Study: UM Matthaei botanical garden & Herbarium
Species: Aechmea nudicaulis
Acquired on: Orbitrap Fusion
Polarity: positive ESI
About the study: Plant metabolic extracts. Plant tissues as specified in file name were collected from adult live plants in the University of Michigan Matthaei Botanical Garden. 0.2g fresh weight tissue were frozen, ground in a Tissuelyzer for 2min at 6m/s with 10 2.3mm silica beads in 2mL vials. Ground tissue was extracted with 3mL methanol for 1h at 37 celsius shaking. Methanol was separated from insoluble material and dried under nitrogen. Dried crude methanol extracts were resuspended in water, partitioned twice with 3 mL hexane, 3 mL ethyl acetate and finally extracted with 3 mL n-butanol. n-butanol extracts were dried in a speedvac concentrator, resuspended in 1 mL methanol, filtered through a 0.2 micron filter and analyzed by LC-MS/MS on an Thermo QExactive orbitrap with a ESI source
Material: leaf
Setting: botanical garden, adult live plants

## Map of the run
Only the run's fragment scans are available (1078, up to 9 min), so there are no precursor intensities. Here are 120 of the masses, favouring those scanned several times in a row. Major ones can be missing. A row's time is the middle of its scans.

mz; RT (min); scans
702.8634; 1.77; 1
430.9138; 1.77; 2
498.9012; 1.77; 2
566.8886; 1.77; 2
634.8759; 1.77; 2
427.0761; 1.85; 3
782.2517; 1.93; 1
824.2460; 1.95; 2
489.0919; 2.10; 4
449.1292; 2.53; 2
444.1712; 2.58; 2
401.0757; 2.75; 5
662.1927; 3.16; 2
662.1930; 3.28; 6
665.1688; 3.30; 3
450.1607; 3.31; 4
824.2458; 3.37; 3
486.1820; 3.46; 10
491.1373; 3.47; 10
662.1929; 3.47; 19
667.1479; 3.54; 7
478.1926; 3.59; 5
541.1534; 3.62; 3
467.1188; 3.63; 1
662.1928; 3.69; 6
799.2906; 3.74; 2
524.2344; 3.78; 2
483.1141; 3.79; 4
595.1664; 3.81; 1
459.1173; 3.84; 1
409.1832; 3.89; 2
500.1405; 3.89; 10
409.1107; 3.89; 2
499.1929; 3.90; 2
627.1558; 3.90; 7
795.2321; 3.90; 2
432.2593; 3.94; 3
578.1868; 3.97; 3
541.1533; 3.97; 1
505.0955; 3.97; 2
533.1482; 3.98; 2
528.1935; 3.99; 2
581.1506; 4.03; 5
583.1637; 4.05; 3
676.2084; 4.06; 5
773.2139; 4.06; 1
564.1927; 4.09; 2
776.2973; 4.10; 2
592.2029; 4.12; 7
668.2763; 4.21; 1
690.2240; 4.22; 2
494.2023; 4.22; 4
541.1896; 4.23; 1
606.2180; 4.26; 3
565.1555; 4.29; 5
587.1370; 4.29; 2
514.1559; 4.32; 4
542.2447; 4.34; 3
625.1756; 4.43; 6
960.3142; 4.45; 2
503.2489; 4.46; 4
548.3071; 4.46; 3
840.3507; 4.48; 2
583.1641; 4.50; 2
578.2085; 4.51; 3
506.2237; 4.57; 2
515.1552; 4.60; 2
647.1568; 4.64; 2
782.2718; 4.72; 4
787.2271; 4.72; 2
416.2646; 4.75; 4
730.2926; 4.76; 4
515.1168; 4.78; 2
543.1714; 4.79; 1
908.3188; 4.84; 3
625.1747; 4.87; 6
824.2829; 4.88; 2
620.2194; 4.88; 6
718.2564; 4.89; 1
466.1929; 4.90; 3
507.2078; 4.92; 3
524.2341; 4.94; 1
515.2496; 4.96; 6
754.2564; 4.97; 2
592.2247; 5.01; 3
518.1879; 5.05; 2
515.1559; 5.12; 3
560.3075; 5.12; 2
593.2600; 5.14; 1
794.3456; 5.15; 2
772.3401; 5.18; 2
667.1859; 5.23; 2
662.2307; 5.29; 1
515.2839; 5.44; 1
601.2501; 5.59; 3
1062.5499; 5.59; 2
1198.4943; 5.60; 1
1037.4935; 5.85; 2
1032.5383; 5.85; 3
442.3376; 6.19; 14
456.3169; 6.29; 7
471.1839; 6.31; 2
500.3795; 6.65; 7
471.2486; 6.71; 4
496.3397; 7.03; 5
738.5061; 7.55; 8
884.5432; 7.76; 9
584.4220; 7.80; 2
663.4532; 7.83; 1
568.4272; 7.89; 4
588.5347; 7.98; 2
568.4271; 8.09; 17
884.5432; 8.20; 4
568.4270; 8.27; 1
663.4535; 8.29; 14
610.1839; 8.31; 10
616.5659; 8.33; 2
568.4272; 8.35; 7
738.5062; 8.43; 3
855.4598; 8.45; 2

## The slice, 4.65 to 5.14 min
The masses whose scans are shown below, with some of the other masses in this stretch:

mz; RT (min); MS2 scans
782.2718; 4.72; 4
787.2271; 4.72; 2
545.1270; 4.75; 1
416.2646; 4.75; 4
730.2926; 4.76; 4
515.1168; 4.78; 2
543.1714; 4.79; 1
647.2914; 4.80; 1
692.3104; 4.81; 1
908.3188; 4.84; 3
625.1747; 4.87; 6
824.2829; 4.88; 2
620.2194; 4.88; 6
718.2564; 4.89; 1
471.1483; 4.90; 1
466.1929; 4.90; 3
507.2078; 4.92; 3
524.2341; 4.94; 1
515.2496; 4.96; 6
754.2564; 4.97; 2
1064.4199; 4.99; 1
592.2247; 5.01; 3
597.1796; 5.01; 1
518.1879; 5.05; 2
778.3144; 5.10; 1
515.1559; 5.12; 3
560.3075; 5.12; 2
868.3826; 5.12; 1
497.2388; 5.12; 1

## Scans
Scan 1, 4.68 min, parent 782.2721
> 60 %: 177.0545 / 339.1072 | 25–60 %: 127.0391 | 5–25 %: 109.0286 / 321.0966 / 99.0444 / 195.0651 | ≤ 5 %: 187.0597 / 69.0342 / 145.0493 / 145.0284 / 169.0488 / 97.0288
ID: Peaks explained: 339.1072 C16H19O8+, 177.0545 C10H9O3+, 127.0391 C6H7O3+. Likely formula C32H44O21 ([M+NH4]+, ion C32H48NO21+).

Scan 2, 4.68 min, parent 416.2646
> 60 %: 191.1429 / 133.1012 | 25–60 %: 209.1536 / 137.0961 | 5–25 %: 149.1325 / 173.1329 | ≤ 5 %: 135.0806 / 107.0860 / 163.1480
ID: Fragments: 209.1536 C13H21O2+, 191.1429 C13H19O+, 137.0961 C9H13O+, 133.1012 C10H13+. Ion formula probably C21H38NO7+.

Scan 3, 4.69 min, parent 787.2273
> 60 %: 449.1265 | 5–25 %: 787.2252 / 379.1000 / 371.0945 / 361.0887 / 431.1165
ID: Elutes with scan 1, and the two masses fit one molecule, C32H44O21, as [M+NH4]+ there and [M+Na]+ here. So this ion is probably C32H44NaO21+.

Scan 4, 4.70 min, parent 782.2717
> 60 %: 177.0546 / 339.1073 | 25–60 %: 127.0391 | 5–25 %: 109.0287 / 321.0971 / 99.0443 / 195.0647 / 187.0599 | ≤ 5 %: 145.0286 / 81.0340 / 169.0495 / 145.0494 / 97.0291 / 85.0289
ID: Peaks explained: 339.1073 C16H19O8+, 177.0546 C10H9O3+, 127.0391 C6H7O3+. Likely formula C32H44O21 ([M+NH4]+, ion C32H48NO21+). Likely class: Cinnamic acids and derivatives.

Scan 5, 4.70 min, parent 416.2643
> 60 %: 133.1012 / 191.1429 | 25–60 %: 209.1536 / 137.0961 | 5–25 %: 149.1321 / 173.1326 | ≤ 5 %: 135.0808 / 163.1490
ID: Assigned ions: 209.1536 C13H21O2+, 191.1429 C13H19O+, 173.1326 C13H17+, 149.1321 C11H17+, 137.0961 C9H13O+, 133.1012 C10H13+. Ion formula probably C21H38NO7+.

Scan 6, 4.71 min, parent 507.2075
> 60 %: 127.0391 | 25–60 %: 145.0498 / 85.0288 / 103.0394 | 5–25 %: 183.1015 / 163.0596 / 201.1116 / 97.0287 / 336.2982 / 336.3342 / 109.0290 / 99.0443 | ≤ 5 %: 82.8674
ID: Neutral losses: C12H20O10 to 183.1015. Assigned product ions: 145.0498 C6H9O4+, 127.0391 C6H7O3+, 85.0288 C4H5O2+. Likely formula C22H34O13 ([M+H]+, ion C22H35O13+).

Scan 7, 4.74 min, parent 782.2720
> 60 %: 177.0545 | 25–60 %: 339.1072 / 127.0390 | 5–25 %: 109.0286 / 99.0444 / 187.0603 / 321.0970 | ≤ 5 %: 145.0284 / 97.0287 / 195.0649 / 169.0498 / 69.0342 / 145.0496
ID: Assigned product ions: 339.1072 C16H19O8+, 177.0545 C10H9O3+. Likely formula C32H44O21 ([M+NH4]+, ion C32H48NO21+).

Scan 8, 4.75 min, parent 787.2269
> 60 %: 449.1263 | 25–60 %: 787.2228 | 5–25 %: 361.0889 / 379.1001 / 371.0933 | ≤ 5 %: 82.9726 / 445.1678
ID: Elutes with scan 1, and the two masses fit one molecule, C32H44O21, as [M+NH4]+ there and [M+Na]+ here. The ion is then C32H44NaO21+.

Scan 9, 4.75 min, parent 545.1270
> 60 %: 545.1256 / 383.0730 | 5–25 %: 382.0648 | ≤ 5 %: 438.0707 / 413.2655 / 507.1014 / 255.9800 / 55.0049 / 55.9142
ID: Likely formula C24H26O13 ([M+Na]+, ion C24H26NaO13+).
Chance of each structure for C24H26O13 [M+Na]+: Iridin, COc1cc(-c2coc3cc(OC4OC(CO)C(O)C(O)C4O)c(OC)c(O)c3c2=O)cc(O)c1OC, p=0.49 | Tridaxidone, COc1ccc(-c2oc3cc(OC4OC(CO)C(O)C(O)C4O)c(OC)c(O)c3c(=O)c2OC)c(O)c1, p=0.09 | chrysosplenoside A, COc1cc(O)c2c(=O)c(OC)c(-c3cc(O)c(OC)cc3OC3OC(CO)C(O)C(O)C3O)oc2c1, p=0.08 | COc1cc(O)c2c(=O)c(OC)c(-c3cc(OC)c(O)c(OC4OC(CO)C(O)C(O)C4O)c3)oc2c1, p=0.03 | none of these, p=0.31

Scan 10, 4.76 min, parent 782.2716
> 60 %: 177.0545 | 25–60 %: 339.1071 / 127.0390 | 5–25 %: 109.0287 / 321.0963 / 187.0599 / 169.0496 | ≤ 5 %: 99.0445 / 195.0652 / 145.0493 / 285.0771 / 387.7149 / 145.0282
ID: Fragments: 339.1071 C16H19O8+, 177.0545 C10H9O3+, 127.0390 C6H7O3+, 109.0287 C6H5O2+. Likely formula C32H44O21 ([M+NH4]+, ion C32H48NO21+). Likely class: Cinnamic acids and derivatives.

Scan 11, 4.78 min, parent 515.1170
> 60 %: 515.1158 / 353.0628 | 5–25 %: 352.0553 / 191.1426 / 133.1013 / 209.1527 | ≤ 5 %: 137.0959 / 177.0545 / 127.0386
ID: Peaks explained: 353.0628 C17H14NaO7+, 191.1426 C13H19O+. Likely formula C23H24O12 ([M+Na]+, ion C23H24NaO12+).

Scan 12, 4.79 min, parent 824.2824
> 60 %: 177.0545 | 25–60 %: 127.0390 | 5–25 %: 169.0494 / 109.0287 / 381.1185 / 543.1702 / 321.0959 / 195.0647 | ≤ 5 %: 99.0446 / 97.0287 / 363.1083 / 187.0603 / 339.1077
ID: Fragments: 177.0545 C10H9O3+, 169.0494 C8H9O4+, 127.0390 C6H7O3+. Likely formula C34H46O22 ([M+NH4]+, ion C34H50NO22+). Likely class: Carboxylic acids and derivatives.

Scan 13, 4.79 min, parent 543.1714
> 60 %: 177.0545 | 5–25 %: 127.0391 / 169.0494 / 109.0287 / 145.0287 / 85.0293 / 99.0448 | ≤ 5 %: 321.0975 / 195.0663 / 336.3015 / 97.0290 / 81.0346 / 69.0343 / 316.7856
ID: Assigned product ions: 177.0545 C10H9O3+, 169.0494 C8H9O4+, 127.0391 C6H7O3+. The ion is C24H31O14+.

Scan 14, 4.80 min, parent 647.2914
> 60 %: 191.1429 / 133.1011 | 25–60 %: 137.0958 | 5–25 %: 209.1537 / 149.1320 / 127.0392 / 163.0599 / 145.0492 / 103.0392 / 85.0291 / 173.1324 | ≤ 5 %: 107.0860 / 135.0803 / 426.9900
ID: Assigned product ions: 191.1429 C13H19O+, 137.0958 C9H13O+, 133.1011 C10H13+. The ion is C30H47O15+.
Chance of each structure for C30H46O15 [M+H]+: CC1=CC(=O)CC(C)(C)C1C=CC(C)OC1OC(COC(=O)CC(C)(O)CC(=O)O)C(O)C(O)C1OC1OCC(O)(CO)C1O (in silico), p=0.15 | none of these, p=0.85

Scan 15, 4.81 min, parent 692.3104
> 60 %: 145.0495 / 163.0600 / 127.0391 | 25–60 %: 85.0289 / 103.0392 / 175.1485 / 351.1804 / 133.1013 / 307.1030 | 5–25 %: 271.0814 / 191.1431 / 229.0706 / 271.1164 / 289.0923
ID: Ion formula probably C31H50NO16+. This scan alone may not settle the call.

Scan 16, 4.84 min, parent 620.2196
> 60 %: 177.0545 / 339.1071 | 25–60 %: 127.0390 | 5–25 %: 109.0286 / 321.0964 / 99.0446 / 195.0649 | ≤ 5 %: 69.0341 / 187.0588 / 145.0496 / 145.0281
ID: Assigned product ions: 339.1071 C16H19O8+, 177.0545 C10H9O3+. Likely formula C26H34O16 ([M+NH4]+, ion C26H38NO16+).

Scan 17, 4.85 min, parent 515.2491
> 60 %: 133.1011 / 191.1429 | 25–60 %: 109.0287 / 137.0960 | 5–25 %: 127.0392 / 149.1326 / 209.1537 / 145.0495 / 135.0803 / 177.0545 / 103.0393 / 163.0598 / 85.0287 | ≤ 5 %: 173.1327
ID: Peaks explained: 191.1429 C13H19O+, 137.0960 C9H13O+, 133.1011 C10H13+, 109.0287 C6H5O2+. The ion is C25H39O11+.

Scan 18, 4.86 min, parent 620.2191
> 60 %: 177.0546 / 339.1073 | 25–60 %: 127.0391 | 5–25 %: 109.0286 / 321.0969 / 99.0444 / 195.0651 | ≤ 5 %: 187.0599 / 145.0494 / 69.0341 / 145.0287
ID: Assigned ions: 339.1073 C16H19O8+, 177.0546 C10H9O3+. Likely formula C26H34O16 ([M+NH4]+, ion C26H38NO16+).

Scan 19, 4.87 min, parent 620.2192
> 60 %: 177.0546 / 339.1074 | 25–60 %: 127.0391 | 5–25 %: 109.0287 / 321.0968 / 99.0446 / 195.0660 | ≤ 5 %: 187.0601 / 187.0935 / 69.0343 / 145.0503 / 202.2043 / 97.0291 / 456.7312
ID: Likely formula C26H34O16 ([M+NH4]+, ion C26H38NO16+). Likely class: Cinnamic acids and derivatives.

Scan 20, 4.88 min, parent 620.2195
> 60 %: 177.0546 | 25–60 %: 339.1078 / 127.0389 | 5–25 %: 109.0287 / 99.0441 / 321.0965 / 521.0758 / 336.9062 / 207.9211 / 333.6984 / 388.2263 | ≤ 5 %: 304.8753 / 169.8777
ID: Fragments: 339.1078 C16H19O8+, 321.0965 C16H17O7+, 177.0546 C10H9O3+, 127.0389 C6H7O3+, 109.0287 C6H5O2+, 99.0441 C5H7O2+. Likely formula C26H34O16 ([M+NH4]+, ion C26H38NO16+).

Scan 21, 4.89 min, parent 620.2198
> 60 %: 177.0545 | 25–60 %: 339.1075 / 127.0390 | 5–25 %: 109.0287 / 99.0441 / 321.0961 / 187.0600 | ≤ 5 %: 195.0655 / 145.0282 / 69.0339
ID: Fragments: 339.1075 C16H19O8+, 177.0545 C10H9O3+, 127.0390 C6H7O3+, 109.0287 C6H5O2+. Likely formula C26H34O16 ([M+NH4]+, ion C26H38NO16+).

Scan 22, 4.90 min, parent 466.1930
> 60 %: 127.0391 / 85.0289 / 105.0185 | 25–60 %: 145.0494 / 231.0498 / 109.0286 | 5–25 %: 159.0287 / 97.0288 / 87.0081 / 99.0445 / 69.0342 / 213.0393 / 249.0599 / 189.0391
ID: Peaks explained: 127.0391 C6H7O3+, 85.0289 C4H5O2+. Likely formula C19H28O12 ([M+NH4]+, ion C19H32NO12+).

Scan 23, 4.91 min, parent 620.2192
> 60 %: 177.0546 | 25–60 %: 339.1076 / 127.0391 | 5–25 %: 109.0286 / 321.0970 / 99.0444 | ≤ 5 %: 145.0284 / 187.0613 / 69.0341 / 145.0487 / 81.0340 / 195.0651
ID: Peaks explained: 339.1076 C16H19O8+, 177.0546 C10H9O3+. Likely formula C26H34O16 ([M+NH4]+, ion C26H38NO16+).

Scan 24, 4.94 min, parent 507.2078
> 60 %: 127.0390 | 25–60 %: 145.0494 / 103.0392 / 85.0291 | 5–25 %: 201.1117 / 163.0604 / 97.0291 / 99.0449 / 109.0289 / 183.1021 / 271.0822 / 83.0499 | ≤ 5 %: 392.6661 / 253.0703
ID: Peaks explained: 145.0494 C6H9O4+, 127.0390 C6H7O3+, 103.0392 C4H7O3+, 85.0291 C4H5O2+. Likely formula C22H34O13 ([M+H]+, ion C22H35O13+).

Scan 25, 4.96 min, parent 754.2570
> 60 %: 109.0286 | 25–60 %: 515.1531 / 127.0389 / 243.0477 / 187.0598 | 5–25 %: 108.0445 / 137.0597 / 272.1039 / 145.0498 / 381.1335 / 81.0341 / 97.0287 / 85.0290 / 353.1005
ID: Fragments: 127.0389 C6H7O3+, 109.0286 C6H5O2+. Likely formula C34H40O18 ([M+NH4]+, ion C34H44NO18+).

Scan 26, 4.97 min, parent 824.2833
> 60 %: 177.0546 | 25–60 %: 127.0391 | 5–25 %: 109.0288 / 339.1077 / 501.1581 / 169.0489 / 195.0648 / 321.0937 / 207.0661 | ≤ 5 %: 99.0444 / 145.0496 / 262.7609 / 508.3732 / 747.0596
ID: Fragment formulas: 339.1077 C16H19O8+, 177.0546 C10H9O3+, 127.0391 C6H7O3+, 109.0288 C6H5O2+. Likely formula C34H46O22 ([M+NH4]+, ion C34H50NO22+).

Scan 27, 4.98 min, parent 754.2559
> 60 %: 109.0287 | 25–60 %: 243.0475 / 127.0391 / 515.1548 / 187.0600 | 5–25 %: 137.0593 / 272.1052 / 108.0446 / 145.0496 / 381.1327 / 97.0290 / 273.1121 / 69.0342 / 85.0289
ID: Fragment formulas: 515.1548 C26H27O11+, 187.0600 C8H11O5+, 127.0391 C6H7O3+, 109.0287 C6H5O2+. Likely formula C34H40O18 ([M+NH4]+, ion C34H44NO18+). Likely class: Lignan glycosides.

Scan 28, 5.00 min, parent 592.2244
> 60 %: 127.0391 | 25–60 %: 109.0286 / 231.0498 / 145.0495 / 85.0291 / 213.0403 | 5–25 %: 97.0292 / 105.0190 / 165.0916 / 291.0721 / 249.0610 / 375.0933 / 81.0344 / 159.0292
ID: Fragment formulas: 127.0391 C6H7O3+, 109.0286 C6H5O2+. Likely formula C25H34O15 ([M+NH4]+, ion C25H38NO15+).

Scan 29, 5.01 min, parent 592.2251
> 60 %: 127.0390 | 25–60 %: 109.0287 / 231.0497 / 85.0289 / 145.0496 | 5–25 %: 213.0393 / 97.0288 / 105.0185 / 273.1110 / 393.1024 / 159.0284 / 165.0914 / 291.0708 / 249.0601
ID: Assigned product ions: 127.0390 C6H7O3+, 109.0287 C6H5O2+. Likely formula C25H34O15 ([M+NH4]+, ion C25H38NO15+).

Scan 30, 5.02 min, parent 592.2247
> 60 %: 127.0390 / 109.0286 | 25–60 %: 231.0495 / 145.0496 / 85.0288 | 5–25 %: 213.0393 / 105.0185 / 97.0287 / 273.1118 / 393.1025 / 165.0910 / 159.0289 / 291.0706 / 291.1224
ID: Likely formula C25H34O15 ([M+NH4]+, ion C25H38NO15+).

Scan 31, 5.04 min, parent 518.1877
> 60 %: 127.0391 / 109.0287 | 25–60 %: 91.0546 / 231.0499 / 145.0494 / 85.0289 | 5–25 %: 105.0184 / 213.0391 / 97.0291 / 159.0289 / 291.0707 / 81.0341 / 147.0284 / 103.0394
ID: Assigned ions: 127.0391 C6H7O3+, 109.0287 C6H5O2+. Likely formula C22H28O13 ([M+NH4]+, ion C22H32NO13+).

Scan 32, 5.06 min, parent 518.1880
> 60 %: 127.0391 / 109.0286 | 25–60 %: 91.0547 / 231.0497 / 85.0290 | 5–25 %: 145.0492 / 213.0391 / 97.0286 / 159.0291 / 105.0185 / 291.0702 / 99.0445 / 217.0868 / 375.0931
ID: Assigned ions: 231.0497 C9H11O7+, 127.0391 C6H7O3+, 109.0286 C6H5O2+, 91.0547 C7H7+. Likely formula C22H28O13 ([M+NH4]+, ion C22H32NO13+).

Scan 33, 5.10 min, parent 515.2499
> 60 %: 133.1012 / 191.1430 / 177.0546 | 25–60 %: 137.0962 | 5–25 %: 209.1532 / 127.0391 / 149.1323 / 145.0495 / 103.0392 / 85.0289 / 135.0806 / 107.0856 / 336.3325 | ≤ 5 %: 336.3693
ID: Fragments: 191.1430 C13H19O+, 137.0962 C9H13O+, 133.1012 C10H13+. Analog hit: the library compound | CC1=C(C=CC(C)OC2OC(CO)C(O)C(O)C2OC2OCC(O)(CO)C2O)C(C)(C)CC(=O)C1 | [M+H]+ | delta +12.0000 | +C. That gives C25H38O11 ([M+H]+). The scaffold is a hypothesis.

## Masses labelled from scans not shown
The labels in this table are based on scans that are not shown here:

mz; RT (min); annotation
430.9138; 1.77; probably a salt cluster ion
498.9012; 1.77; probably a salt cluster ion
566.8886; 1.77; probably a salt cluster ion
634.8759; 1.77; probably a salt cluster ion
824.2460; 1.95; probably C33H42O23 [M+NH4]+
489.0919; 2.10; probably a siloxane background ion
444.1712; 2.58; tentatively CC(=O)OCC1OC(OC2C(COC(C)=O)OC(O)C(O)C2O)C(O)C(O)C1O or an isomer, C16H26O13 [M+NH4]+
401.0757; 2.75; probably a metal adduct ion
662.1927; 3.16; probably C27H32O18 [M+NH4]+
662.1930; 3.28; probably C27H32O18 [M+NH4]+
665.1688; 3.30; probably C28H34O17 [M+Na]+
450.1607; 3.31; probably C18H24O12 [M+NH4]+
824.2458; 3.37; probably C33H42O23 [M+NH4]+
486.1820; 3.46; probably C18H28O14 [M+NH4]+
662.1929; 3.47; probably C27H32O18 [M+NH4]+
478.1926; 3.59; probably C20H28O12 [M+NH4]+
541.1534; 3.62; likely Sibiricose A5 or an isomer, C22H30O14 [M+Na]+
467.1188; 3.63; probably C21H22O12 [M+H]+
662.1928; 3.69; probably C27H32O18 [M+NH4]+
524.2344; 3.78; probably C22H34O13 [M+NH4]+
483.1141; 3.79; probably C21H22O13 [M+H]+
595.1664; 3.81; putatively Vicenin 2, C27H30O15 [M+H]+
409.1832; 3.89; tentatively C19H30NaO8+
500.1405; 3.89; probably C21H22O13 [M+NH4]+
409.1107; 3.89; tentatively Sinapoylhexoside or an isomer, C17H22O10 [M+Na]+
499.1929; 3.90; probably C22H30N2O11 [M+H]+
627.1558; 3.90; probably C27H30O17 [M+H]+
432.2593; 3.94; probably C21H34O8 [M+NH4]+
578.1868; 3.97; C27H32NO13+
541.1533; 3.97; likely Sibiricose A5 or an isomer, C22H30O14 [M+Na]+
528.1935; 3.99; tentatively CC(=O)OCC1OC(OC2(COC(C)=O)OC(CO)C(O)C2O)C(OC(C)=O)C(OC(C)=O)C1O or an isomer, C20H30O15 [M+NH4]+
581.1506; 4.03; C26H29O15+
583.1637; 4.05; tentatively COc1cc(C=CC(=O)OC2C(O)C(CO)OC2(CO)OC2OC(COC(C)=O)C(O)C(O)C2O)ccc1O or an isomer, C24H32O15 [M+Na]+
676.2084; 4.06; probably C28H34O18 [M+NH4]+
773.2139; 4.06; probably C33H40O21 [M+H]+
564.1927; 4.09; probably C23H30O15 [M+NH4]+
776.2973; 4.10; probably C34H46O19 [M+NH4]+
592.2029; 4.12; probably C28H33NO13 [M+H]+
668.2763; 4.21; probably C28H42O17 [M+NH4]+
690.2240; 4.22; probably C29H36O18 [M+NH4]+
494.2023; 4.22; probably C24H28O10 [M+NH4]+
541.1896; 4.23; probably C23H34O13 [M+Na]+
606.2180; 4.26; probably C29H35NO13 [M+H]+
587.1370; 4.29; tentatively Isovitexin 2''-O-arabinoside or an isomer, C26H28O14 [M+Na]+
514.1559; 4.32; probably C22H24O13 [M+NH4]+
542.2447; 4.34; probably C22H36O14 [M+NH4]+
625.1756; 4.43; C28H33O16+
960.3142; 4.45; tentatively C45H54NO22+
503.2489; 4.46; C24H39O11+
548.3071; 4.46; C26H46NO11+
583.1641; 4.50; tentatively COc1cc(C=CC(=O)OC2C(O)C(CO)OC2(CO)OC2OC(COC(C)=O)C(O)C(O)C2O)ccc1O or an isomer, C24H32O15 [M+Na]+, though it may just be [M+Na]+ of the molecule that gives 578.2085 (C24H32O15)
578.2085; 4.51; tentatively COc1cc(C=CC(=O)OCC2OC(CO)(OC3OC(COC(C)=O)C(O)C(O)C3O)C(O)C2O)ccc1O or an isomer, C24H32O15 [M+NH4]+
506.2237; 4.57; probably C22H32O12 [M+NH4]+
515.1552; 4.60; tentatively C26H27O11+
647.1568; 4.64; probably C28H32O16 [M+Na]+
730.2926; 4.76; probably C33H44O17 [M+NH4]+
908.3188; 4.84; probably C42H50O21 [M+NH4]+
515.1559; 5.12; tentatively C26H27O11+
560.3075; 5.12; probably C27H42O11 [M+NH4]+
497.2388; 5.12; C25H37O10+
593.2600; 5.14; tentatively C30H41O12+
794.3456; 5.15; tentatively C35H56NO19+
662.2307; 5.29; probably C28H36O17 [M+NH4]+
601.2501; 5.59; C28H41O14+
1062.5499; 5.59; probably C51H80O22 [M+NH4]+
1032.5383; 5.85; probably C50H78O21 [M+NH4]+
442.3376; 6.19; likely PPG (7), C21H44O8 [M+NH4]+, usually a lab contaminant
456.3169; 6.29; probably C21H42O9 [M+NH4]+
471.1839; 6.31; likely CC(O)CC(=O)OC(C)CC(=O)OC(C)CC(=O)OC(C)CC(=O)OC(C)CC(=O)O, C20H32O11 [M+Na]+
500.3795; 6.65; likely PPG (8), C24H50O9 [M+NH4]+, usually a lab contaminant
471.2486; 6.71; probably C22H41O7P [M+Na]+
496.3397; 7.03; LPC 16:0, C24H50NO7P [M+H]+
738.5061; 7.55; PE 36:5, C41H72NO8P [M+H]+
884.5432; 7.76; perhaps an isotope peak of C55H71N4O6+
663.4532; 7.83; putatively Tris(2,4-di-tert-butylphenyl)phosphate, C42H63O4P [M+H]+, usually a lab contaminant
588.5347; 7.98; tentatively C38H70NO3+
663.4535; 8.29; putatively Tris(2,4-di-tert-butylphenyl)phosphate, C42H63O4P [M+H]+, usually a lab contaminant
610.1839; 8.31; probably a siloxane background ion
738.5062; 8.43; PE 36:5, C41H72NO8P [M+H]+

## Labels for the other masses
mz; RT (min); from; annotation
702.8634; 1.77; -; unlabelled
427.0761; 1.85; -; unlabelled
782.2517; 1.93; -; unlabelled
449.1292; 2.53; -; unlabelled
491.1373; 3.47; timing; probably [M+Na]+ of the molecule that gives 486.1820 (C18H28O14)
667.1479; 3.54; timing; probably [M+Na]+ of the molecule that gives 662.1929 (C27H32O18)
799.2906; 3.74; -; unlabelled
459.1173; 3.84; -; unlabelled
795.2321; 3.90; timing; probably [2M+Na]+ of the molecule that gives 409.1107 (tentatively Sinapoylhexoside or an isomer)
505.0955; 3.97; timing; probably [M+Na]+ of the molecule that gives 500.1405 (C21H22O13)
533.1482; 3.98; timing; probably [M+Na]+ of the molecule that gives 528.1935 (C20H30O15)
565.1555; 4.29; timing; probably [M+H]+ of the molecule that gives 587.1370 (tentatively Isovitexin 2''-O-arabinoside or an isomer)
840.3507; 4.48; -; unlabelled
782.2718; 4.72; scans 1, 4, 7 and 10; probably C32H44O21 [M+NH4]+
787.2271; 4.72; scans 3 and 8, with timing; probably [M+Na]+ of the molecule that gives 782.2718 (C32H44O21)
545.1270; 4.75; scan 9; probably C24H26O13 [M+Na]+
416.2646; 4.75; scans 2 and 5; tentatively C21H38NO7+
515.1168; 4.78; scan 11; probably C23H24O12 [M+Na]+
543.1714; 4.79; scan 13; C24H31O14+
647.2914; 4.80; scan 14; C30H47O15+
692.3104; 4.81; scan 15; tentatively C31H50NO16+
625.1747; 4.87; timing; probably [M+Na]+ of the molecule that gives 620.2194 (C26H34O16)
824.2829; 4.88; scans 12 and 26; probably C34H46O22 [M+NH4]+
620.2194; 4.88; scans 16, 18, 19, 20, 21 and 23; probably C26H34O16 [M+NH4]+
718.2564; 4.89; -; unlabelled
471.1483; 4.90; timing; probably [M+Na]+ of the molecule that gives 466.1929 (C19H28O12)
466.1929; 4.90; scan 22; probably C19H28O12 [M+NH4]+
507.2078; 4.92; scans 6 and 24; probably C22H34O13 [M+H]+
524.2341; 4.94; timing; probably [M+NH4]+ of the molecule that gives 507.2078 (C22H34O13)
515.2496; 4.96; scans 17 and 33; probably C25H38O11 [M+H]+
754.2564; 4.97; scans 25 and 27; probably C34H40O18 [M+NH4]+
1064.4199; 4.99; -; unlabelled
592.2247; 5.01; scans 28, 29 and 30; probably C25H34O15 [M+NH4]+
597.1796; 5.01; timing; probably [M+Na]+ of the molecule that gives 592.2247 (C25H34O15)
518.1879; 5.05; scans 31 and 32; probably C22H28O13 [M+NH4]+
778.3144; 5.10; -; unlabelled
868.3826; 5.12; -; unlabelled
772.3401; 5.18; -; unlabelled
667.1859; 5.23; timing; probably [M+Na]+ of the molecule that gives 662.2307 (C28H36O17)
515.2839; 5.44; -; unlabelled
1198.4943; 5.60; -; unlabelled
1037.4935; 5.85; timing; probably [M+Na]+ of the molecule that gives 1032.5383 (C50H78O21)
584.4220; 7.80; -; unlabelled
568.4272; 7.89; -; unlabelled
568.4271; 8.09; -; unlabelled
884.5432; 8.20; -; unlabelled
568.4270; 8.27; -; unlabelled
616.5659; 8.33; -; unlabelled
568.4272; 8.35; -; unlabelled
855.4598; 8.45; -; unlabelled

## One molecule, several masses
- At 3.46 min, 2 masses probably come from one molecule, C18H28O14: 486.1820 [M+NH4]+ and 491.1373 [M+Na]+.
- At 3.47 min, 2 masses probably come from one molecule, C27H32O18: 662.1929 [M+NH4]+ and 667.1479 [M+Na]+.
- At 3.89 min, 2 masses probably come from one molecule, C21H22O13: 500.1405 [M+NH4]+ and 505.0955 [M+Na]+.
- At 3.89 min, 2 masses probably come from one molecule, tentatively Sinapoylhexoside or an isomer (C17H22O10): 409.1107 [M+Na]+ and 795.2321 [2M+Na]+.
- At 3.99 min, 2 masses probably come from one molecule, tentatively CC(=O)OCC1OC(OC2(COC(C)=O)OC(CO)C(O)C2O)C(OC(C)=O)C(OC(C)=O)C1O or an isomer (C20H30O15): 528.1935 [M+NH4]+ and 533.1482 [M+Na]+.
- At 4.29 min, 2 masses probably come from one molecule, tentatively Isovitexin 2''-O-arabinoside or an isomer (C26H28O14): 587.1370 [M+Na]+ and 565.1555 [M+H]+.
- At 4.72 min, 2 masses probably come from one molecule, C32H44O21: 782.2718 [M+NH4]+ and 787.2271 [M+Na]+.
- At 4.88 min, 2 masses probably come from one molecule, C26H34O16: 620.2194 [M+NH4]+ and 625.1747 [M+Na]+.
- At 4.90 min, 2 masses probably come from one molecule, C19H28O12: 466.1929 [M+NH4]+ and 471.1483 [M+Na]+.
- At 4.92 min, 2 masses probably come from one molecule, C22H34O13: 507.2078 [M+H]+ and 524.2341 [M+NH4]+.
- At 5.01 min, 2 masses probably come from one molecule, C25H34O15: 592.2247 [M+NH4]+ and 597.1796 [M+Na]+.
- At 5.29 min, 2 masses probably come from one molecule, C28H36O17: 662.2307 [M+NH4]+ and 667.1859 [M+Na]+.
- At 5.85 min, 2 masses probably come from one molecule, C50H78O21: 1032.5383 [M+NH4]+ and 1037.4935 [M+Na]+.